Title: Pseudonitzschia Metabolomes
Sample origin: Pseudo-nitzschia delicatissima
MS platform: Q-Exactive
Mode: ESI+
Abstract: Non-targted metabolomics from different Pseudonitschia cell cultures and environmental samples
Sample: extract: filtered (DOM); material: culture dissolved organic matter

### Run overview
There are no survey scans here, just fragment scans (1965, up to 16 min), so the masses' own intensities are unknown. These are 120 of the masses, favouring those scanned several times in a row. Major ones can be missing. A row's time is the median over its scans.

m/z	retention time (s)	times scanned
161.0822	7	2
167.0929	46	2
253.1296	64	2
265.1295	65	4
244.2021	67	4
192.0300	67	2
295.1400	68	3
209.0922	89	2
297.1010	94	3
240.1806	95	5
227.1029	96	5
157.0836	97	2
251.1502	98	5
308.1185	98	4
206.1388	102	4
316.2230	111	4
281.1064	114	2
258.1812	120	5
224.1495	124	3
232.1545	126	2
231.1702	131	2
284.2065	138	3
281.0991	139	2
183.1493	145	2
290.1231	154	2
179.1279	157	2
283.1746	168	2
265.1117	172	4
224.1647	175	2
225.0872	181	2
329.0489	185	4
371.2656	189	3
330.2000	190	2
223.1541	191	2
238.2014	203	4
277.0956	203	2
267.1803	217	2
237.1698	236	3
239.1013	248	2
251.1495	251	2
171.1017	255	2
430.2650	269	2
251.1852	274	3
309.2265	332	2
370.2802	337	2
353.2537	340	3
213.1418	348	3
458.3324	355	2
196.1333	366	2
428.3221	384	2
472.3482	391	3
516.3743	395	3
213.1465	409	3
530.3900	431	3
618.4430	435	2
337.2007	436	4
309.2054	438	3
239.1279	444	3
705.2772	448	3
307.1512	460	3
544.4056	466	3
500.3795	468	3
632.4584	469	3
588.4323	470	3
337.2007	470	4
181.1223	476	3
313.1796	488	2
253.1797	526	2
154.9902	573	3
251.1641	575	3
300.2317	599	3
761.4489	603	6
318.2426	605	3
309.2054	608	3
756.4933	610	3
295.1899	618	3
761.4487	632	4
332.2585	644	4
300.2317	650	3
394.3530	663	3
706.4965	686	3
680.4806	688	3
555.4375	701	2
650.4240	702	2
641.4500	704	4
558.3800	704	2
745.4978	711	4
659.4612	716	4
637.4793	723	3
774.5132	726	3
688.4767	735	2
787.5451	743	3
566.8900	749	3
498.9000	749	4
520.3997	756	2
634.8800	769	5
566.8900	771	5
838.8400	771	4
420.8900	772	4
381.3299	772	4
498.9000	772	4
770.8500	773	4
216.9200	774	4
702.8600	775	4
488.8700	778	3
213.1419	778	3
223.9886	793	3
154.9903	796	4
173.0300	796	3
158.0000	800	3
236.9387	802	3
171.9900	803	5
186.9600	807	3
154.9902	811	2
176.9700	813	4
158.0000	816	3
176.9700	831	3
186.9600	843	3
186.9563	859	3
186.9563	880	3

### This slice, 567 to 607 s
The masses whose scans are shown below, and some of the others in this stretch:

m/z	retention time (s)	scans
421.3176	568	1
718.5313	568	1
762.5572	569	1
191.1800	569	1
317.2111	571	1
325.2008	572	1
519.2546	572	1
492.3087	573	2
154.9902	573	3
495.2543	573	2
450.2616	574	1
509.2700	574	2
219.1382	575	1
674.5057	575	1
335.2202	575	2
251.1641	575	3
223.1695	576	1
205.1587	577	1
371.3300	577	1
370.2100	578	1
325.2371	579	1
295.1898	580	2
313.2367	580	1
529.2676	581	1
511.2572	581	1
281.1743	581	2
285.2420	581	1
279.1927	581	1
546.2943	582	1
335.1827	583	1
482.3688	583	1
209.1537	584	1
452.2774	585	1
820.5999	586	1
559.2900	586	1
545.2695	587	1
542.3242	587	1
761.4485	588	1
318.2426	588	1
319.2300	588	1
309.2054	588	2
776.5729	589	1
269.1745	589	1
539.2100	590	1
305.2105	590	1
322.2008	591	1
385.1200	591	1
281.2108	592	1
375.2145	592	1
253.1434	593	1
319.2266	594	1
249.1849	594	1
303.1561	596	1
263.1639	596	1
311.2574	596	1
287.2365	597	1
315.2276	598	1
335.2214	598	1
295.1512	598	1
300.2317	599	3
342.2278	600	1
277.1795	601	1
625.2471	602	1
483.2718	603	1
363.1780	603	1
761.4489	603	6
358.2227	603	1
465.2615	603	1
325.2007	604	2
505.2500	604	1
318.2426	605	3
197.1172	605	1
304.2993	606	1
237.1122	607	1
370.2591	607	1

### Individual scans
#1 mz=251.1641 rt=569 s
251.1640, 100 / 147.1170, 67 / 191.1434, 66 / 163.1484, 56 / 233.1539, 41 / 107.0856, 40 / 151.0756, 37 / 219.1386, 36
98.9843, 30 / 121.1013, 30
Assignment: Level 3: related to the [M+H]+ ion of Damsin, C=C1C(=O)OC2C1CCC(C)C1CCC(=O)C12C, with +H2 (+2.0157 Da). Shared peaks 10, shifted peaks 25. Formula C15H22O3, [M+H]+. The link is tentative.
Peaks: 251.1640 precursor; 233.1539 C15H21O2+; 191.1434 C13H19O+; 163.1484 C12H19+; 147.1170 C11H15+; 121.1013 C9H13+; 107.0856 C8H11+

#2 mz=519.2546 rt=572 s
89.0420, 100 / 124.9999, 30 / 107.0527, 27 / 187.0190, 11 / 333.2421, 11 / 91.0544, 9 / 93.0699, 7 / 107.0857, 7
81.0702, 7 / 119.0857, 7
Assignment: Best ion formula, uncertain: C25H44O7PS+.
Peaks: 333.2421 C21H33O3+; 124.9999 C2H6O4P+; 119.0857 C9H11+; 107.0857 C8H11+; 107.0527 C4H11OS+; 93.0699 C7H9+; 91.0544 C7H7+; 89.0420 C4H9S+; 81.0702 C6H9+

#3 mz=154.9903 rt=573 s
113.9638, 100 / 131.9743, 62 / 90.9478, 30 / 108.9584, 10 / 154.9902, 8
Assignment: Probably not a sample metabolite as such: iron adduct ion, FeC4H7N2O+.

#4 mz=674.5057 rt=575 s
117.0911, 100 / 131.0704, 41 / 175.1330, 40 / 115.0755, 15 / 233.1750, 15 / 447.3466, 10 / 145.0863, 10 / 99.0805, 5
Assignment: Tentatively PPG (11), CC(O)COC(C)COC(C)COC(C)COC(C)COC(C)COC(C)COC(C)COC(C)COC(C)COC(C)CO (C33H68O12, [M+NH4]+). Likely class: Organooxygen compounds.
Possible structures for C33H68O12 [M+NH4]+ (probability): PPG (11), CC(O)COC(C)COC(C)COC(C)COC(C)COC(C)COC(C)COC(C)COC(C)COC(C)COC(C)CO (0.69); none of these (0.31)
Peaks: 233.1750 C12H25O4+; 175.1330 C9H19O3+; 145.0863 C7H13O3+; 131.0704 C6H11O3+; 117.0911 C6H13O2+; 115.0755 C6H11O2+; 99.0805 C6H11O+

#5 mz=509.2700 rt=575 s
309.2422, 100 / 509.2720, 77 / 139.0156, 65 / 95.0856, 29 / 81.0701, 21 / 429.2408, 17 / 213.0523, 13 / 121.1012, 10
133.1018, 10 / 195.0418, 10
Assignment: Low-mass fragments fit 133.1018 C10H13+, 121.1012 C9H13+, 95.0856 C7H11+, 81.0701 C6H9+.

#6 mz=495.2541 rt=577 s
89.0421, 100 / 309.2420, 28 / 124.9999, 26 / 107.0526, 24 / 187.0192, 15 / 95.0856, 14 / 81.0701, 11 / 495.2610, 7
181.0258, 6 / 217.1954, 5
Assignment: Low-mass fragments fit 95.0856 C7H11+, 81.0701 C6H9+. Ranked ion formulas (unconfirmed): C28H40NaO4S+ 0.09.

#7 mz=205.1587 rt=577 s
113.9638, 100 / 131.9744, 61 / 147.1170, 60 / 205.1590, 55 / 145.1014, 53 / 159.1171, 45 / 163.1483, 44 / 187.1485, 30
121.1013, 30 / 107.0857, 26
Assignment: Composition C14H21O+; not identified further.
Peaks: 205.1590 precursor; 187.1485 C14H19+; 163.1483 C12H19+; 159.1171 C12H15+; 147.1170 C11H15+; 145.1014 C11H13+; 121.1013 C9H13+; 107.0857 C8H11+

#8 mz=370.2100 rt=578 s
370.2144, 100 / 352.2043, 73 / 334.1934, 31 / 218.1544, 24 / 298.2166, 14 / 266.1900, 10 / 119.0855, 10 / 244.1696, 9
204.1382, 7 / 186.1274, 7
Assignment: Low-mass fragments fit 119.0855 C9H11+.

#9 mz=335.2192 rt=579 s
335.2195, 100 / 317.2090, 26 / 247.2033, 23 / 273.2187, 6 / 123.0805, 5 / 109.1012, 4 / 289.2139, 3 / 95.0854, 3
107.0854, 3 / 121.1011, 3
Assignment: C18H32NaO4+; most likely C18H32O4 as [M+Na]+. No structure assigned.
Peaks: 335.2195 precursor; 317.2090 C18H30NaO3+; 289.2139 C17H30NaO2+; 273.2187 C17H30NaO+; 247.2033 C15H28NaO+; 123.0805 C8H11O+; 121.1011 C9H13+; 109.1012 C8H13+; 107.0854 C8H11+; 95.0854 C7H11+

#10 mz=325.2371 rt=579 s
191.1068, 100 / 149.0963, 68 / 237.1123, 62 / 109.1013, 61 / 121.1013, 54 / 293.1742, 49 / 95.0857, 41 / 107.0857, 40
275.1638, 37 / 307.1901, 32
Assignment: Composition C19H33O4+; not identified further. This scan alone may not settle the call.
Peaks: 149.0963 C10H13O+; 121.1013 C9H13+; 109.1013 C8H13+; 107.0857 C8H11+; 95.0857 C7H11+

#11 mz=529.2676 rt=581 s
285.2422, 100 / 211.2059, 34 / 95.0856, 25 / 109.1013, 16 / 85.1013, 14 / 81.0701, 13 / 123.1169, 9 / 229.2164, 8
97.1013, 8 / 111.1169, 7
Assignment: Probably SQMG 14:0, C23H44O11S, as [M+H]+.
Peaks: 285.2422 C17H33O3+; 229.2164 C14H29O2+; 211.2059 C14H27O+; 123.1169 C9H15+; 111.1169 C8H15+; 109.1013 C8H13+; 97.1013 C7H13+; 95.0856 C7H11+; 85.1013 C6H13+; 81.0701 C6H9+

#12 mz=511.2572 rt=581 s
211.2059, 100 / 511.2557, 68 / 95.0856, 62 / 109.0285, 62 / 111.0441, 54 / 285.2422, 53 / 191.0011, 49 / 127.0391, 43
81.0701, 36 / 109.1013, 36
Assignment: Probably SQMG 14:0, C23H44O11S, as [M+H-H2O]+. This scan alone may not settle the call.
Peaks: 511.2557 precursor; 285.2422 C17H33O3+; 211.2059 C14H27O+; 191.0011 C6H7O5S+; 127.0391 C6H7O3+; 111.0441 C6H7O2+; 109.1013 C8H13+; 109.0285 C6H5O2+; 95.0856 C7H11+; 81.0701 C6H9+

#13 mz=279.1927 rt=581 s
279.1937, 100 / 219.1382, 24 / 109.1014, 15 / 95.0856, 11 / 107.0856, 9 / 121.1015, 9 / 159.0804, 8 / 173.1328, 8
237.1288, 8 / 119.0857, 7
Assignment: Low-mass fragments fit 109.1014 C8H13+, 95.0856 C7H11+.

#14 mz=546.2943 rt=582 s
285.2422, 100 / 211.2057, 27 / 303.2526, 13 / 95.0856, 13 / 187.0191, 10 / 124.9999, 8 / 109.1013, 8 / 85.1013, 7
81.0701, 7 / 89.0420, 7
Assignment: Comes out with scan 11, and the two masses fit one molecule, C23H44O11S, as [M+H]+ there and [M+NH4]+ here. Tentatively the lipid SQMG 14:0 (C23H44O11S, [M+NH4]+).
Peaks: 303.2526 C17H35O4+; 285.2422 C17H33O3+; 211.2057 C14H27O+; 109.1013 C8H13+; 95.0856 C7H11+; 89.0420 C4H9S+; 85.1013 C6H13+; 81.0701 C6H9+

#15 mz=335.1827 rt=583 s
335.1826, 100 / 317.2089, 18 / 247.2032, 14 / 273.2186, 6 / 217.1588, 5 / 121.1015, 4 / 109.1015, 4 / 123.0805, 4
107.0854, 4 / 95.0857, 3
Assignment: C17H28NaO5+; most likely C17H28O5 as [M+Na]+. No structure assigned. This scan alone may not settle the call.
Peaks: 335.1826 precursor; 247.2032 C15H28NaO+; 217.1588 C15H21O+; 123.0805 C8H11O+; 121.1015 C9H13+; 109.1015 C8H13+; 107.0854 C8H11+; 95.0857 C7H11+

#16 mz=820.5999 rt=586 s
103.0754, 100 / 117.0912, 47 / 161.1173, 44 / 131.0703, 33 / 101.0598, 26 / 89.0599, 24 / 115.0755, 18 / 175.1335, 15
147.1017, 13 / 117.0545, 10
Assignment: Best ion formula, uncertain: C40H86NO15+.
Possible structures for C40H82O15 [M+NH4]+ (probability): CC(CO)OCC(C)OCC(C)OCC(C)OCC(C)OCC(C)OCC(C)OCC(C)OCC(C)OCC(C)OCC(C)OCC(C)OCCOCCO (in silico) (0.10); none of these (0.90)
Peaks: 175.1335 C9H19O3+; 161.1173 C8H17O3+; 147.1017 C7H15O3+; 131.0703 C6H11O3+; 117.0912 C6H13O2+; 117.0545 C5H9O3+; 115.0755 C6H11O2+; 103.0754 C5H11O2+; 101.0598 C5H9O2+; 89.0599 C4H9O2+

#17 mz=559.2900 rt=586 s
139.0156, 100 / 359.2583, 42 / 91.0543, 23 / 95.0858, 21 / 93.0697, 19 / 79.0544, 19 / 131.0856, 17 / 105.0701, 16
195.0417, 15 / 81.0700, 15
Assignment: Low-mass fragments fit 131.0856 C10H11+, 105.0701 C8H9+, 95.0858 C7H11+, 93.0697 C7H9+, 91.0543 C7H7+, 81.0700 C6H9+, 79.0544 C6H7+. Commonly read as 91.0543 (benzyl or tropylium), though other structures fit. Ranked ion formulas (unconfirmed): C24H48O12P+ 0.28; C29H44NaO9+ 0.09.

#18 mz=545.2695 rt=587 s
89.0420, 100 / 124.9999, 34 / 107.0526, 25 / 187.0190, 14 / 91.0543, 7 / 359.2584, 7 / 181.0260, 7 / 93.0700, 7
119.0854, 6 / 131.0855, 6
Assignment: Low-mass fragments fit 131.0855 C10H11+, 119.0854 C9H11+, 93.0700 C7H9+, 91.0543 C7H7+. Ranked ion formulas (unconfirmed): C27H46O7PS+ 0.11.

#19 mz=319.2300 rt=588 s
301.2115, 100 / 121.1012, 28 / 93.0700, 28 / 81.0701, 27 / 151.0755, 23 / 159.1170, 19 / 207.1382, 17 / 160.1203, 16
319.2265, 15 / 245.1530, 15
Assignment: Low-mass fragments fit 93.0700 C7H9+, 81.0701 C6H9+.

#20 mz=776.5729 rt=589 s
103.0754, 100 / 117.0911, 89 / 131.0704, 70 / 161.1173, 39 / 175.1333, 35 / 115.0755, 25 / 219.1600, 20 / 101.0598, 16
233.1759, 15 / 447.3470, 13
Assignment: C38H82NO14+; most likely C38H78O14 as [M+NH4]+. No structure assigned.
Possible structures for C38H78O14 [M+NH4]+ (probability): CCOCC(O)COC(C)COC(C)COC(C)COC(C)COC(C)COC(C)COC(C)COC(C)COC(C)COC(C)COC(C)CO (0.13); CC(O)COC(C)COC(C)COC(C)COC(C)COC(C)COC(C)COC(C)COC(C)COC(C)COC(C)COC(C)COCCO (in silico) (0.08); CC(CO)OCC(C)OCC(C)OCC(C)OCC(C)OCC(C)OCC(C)OCC(C)OCC(C)OCC(C)OCC(C)OCC(C)OCCO (in silico) (0.06); none of these (0.73)
Peaks: 233.1759 C12H25O4+; 219.1600 C11H23O4+; 175.1333 C9H19O3+; 161.1173 C8H17O3+; 131.0704 C6H11O3+; 117.0911 C6H13O2+; 115.0755 C6H11O2+; 103.0754 C5H11O2+; 101.0598 C5H9O2+

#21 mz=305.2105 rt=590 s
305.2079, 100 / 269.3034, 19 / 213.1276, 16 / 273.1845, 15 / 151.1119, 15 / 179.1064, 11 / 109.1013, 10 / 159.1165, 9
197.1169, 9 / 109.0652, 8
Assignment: Neutral losses: CH4O to 273.1845. Low-mass fragments fit 159.1165 C12H15+, 151.1119 C10H15O+, 109.1013 C8H13+, 109.0652 C7H9O+.

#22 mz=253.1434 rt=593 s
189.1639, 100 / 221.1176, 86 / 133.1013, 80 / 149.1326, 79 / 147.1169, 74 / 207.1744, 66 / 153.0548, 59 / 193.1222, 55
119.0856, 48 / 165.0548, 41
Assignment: C14H21O4+; most likely C14H20O4 as [M+H]+. No structure assigned.
Peaks: 221.1176 C13H17O3+; 193.1222 C12H17O2+; 165.0548 C9H9O3+; 153.0548 C8H9O3+; 149.1326 C11H17+; 147.1169 C11H15+; 133.1013 C10H13+; 119.0856 C9H11+

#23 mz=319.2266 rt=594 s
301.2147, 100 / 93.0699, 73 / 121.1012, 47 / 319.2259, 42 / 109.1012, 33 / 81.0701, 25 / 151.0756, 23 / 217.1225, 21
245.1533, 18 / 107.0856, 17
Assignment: Composition C20H31O3+; not identified further.
Peaks: 319.2259 precursor; 245.1533 C16H21O2+; 217.1225 C14H17O2+; 151.0756 C9H11O2+; 121.1012 C9H13+; 109.1012 C8H13+; 107.0856 C8H11+; 93.0699 C7H9+; 81.0701 C6H9+

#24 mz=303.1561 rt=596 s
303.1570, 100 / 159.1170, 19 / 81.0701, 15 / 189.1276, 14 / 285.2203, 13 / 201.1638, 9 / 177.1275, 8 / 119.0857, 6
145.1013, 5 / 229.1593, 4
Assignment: Low-mass fragments fit 159.1170 C12H15+, 145.1013 C11H13+, 119.0857 C9H11+, 81.0701 C6H9+.

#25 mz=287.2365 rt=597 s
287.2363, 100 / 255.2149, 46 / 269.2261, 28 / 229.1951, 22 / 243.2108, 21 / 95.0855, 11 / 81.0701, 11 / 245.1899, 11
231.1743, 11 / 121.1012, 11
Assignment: Composition C20H31O+; not identified further.
Peaks: 287.2363 precursor; 269.2261 C20H29+; 245.1899 C17H25O+; 243.2108 C18H27+; 231.1743 C16H23O+; 229.1951 C17H25+; 121.1012 C9H13+; 95.0855 C7H11+; 81.0701 C6H9+

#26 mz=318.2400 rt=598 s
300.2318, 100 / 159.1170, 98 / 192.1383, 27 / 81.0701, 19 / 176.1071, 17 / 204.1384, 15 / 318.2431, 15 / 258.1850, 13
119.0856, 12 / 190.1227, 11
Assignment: Low-mass fragments fit 81.0701 C6H9+.

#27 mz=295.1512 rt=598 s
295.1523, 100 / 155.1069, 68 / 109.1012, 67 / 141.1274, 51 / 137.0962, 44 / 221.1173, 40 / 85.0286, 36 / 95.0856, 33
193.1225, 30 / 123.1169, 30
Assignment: Best ion formula, uncertain: C14H24NaO5+. Another ion of the same compound would help confirm this.
Peaks: 295.1523 precursor; 221.1173 C13H17O3+; 193.1225 C12H17O2+; 155.1069 C9H15O2+; 141.1274 C9H17O+; 137.0962 C9H13O+; 123.1169 C9H15+; 109.1012 C8H13+; 95.0856 C7H11+; 85.0286 C4H5O2+

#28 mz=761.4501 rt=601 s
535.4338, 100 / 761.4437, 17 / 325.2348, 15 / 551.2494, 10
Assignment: Probably SQDG 28:0, C37H70O12S, as [M+Na]+.
Peaks: 761.4437 precursor; 551.2494 C23H44NaO11S+; 535.4338 C31H60NaO5+; 325.2348 C17H34NaO4+

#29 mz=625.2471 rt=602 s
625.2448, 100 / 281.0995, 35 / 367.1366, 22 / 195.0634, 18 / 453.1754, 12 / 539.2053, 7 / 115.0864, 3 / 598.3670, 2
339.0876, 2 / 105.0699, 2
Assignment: Tentatively CC1CC(=O)OC(C)CC(=O)OC(C)CC(=O)OC(C)CC(=O)OC(C)CC(=O)OC(C)CC(=O)OC(C)CC(=O)O1 (C28H42O14, [M+Na]+). Likely class: Carboxylic acids and derivatives.
Possible structures for C28H42O14 [M+Na]+ (probability): CC1CC(=O)OC(C)CC(=O)OC(C)CC(=O)OC(C)CC(=O)OC(C)CC(=O)OC(C)CC(=O)OC(C)CC(=O)O1 (0.58); CCC1OC(=O)C(CC)OC(=O)C(CC)OC(=O)C(CC)OC(=O)C(CC)OC(=O)C(CC)OC(=O)C(CC)OC1=O (0.06); none of these (0.36)
Peaks: 625.2448 precursor; 453.1754 C22H29O10+; 367.1366 C16H24NaO8+; 339.0876 C19H15O6+; 281.0995 C12H18NaO6+; 195.0634 C8H12NaO4+; 105.0699 C8H9+

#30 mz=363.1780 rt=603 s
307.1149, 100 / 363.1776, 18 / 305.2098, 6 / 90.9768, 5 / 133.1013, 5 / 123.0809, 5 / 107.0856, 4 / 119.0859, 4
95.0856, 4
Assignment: Best ion formula, uncertain: C18H28NaO6+.
Peaks: 363.1776 precursor; 307.1149 C14H20NaO6+; 133.1013 C10H13+; 123.0809 C8H11O+; 119.0859 C9H11+; 107.0856 C8H11+; 95.0856 C7H11+

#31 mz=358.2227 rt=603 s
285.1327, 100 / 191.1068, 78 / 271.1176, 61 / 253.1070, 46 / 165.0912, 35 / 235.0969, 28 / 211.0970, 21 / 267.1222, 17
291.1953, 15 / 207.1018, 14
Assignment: C18H32NO6+; most likely C18H28O6 as [M+NH4]+. No structure assigned.
Peaks: 285.1327 C14H21O6+; 271.1176 C13H19O6+; 211.0970 C11H15O4+; 191.1068 C12H15O2+; 165.0912 C10H13O2+

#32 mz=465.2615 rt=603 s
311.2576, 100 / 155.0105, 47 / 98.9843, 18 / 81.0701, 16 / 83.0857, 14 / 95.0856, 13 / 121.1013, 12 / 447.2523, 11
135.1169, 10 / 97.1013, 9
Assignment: Best ion formula, uncertain: C22H42O8P+.
Peaks: 447.2523 C22H40O7P+; 311.2576 C19H35O3+; 155.0105 C3H8O5P+; 135.1169 C10H15+; 121.1013 C9H13+; 98.9843 H4O4P+; 97.1013 C7H13+; 95.0856 C7H11+; 83.0857 C6H11+; 81.0701 C6H9+

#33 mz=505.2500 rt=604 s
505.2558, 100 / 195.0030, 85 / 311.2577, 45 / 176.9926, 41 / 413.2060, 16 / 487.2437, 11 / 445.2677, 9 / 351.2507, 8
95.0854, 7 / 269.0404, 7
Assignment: Low-mass fragments fit 95.0854 C7H11+.

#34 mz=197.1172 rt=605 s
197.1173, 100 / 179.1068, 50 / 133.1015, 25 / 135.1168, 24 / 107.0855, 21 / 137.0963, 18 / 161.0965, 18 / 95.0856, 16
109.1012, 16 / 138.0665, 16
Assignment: Likely Loliolide, CC1(C)CC(O)CC2(C)OC(=O)C=C12 or a close isomer (C11H16O3, [M+H]+). Likely class: Benzofurans.
Possible structures for C11H16O3 [M+H]+ (probability): Loliolide, CC1(C)CC(O)CC2(C)OC(=O)C=C12 (0.40); none of these (0.60)
Peaks: 197.1173 precursor; 179.1068 C11H15O2+; 161.0965 C11H13O+; 137.0963 C9H13O+; 135.1168 C10H15+; 133.1015 C10H13+; 109.1012 C8H13+; 107.0855 C8H11+; 95.0856 C7H11+

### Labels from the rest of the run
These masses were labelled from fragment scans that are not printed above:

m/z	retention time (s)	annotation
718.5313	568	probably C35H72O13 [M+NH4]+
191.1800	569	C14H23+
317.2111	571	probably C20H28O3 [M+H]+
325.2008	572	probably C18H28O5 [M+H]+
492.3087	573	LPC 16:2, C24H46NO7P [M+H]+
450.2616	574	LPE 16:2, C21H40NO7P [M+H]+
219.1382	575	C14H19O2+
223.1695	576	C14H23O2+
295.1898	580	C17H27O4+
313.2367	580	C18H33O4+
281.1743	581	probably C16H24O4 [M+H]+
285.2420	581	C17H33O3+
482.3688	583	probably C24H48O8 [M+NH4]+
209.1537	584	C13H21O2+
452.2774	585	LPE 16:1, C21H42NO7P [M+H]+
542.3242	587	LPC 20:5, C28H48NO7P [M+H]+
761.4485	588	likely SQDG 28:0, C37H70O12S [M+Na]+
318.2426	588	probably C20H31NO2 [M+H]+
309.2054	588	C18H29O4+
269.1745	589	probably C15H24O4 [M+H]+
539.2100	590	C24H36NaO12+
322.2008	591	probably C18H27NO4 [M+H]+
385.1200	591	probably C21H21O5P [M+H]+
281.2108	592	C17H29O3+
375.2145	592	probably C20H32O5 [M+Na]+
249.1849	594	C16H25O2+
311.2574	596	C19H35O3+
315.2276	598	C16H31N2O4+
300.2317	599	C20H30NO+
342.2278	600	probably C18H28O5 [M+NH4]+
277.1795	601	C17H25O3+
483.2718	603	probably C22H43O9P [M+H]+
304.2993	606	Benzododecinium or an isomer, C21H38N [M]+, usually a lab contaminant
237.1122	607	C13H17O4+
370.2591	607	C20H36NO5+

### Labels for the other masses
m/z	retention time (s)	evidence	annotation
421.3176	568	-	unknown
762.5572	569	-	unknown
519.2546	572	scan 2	tentatively C25H44O7PS+
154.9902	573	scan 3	probably an iron adduct ion
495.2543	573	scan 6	unknown
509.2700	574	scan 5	unknown
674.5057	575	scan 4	tentatively PPG (11), C33H68O12 [M+NH4]+, usually a lab contaminant
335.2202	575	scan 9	probably C18H32O4 [M+Na]+
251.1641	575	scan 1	probably C15H22O3 [M+H]+
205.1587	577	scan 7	C14H21O+
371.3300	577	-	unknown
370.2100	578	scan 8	unknown
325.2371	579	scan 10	probably C19H33O4+
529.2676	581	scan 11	likely SQMG 14:0, C23H44O11S [M+H]+
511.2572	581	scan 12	likely SQMG 14:0, C23H44O11S [M+H-H2O]+
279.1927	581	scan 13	unknown
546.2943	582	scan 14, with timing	probably [M+NH4]+ of the molecule that gives 529.2676 (likely SQMG 14:0)
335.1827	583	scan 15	probably C17H28O5 [M+Na]+
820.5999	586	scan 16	tentatively C40H86NO15+
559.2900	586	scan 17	unknown
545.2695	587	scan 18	unknown
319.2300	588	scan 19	unknown
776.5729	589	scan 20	probably C38H78O14 [M+NH4]+
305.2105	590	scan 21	unknown
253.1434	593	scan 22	probably C14H20O4 [M+H]+
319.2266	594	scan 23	C20H31O3+
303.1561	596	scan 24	unknown
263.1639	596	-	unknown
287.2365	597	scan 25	C20H31O+
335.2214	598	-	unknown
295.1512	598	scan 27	tentatively C14H24NaO5+
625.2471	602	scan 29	tentatively CC1CC(=O)OC(C)CC(=O)OC(C)CC(=O)OC(C)CC(=O)OC(C)CC(=O)OC(C)CC(=O)OC(C)CC(=O)O1, C28H42O14 [M+Na]+, usually a lab contaminant
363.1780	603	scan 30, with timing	probably [M+Na]+ of the molecule that gives 358.2227 (C18H28O6)
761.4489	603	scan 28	likely SQDG 28:0, C37H70O12S [M+Na]+
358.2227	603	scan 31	probably C18H28O6 [M+NH4]+
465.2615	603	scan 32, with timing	probably [M+H-H2O]+ of the molecule that gives 483.2718 (C22H43O9P)
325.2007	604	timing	probably [M+H]+ of the molecule that gives 342.2278 (C18H28O5)
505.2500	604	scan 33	unknown
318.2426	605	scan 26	unknown
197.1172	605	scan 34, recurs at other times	likely Loliolide or an isomer, C11H16O3 [M+H]+ (perhaps background, or a peak's tail)

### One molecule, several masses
- At 581 s, 2 masses probably come from one molecule, likely SQMG 14:0 (C23H44O11S): 529.2676 [M+H]+ and 546.2943 [M+NH4]+.
- At 600 s, 2 masses probably come from one molecule, C18H28O5: 342.2278 [M+NH4]+ and 325.2007 [M+H]+.
- At 603 s, 2 masses probably come from one molecule, C22H43O9P: 483.2718 [M+H]+ and 465.2615 [M+H-H2O]+.
- At 603 s, 2 masses probably come from one molecule, C18H28O6: 358.2227 [M+NH4]+ and 363.1780 [M+Na]+.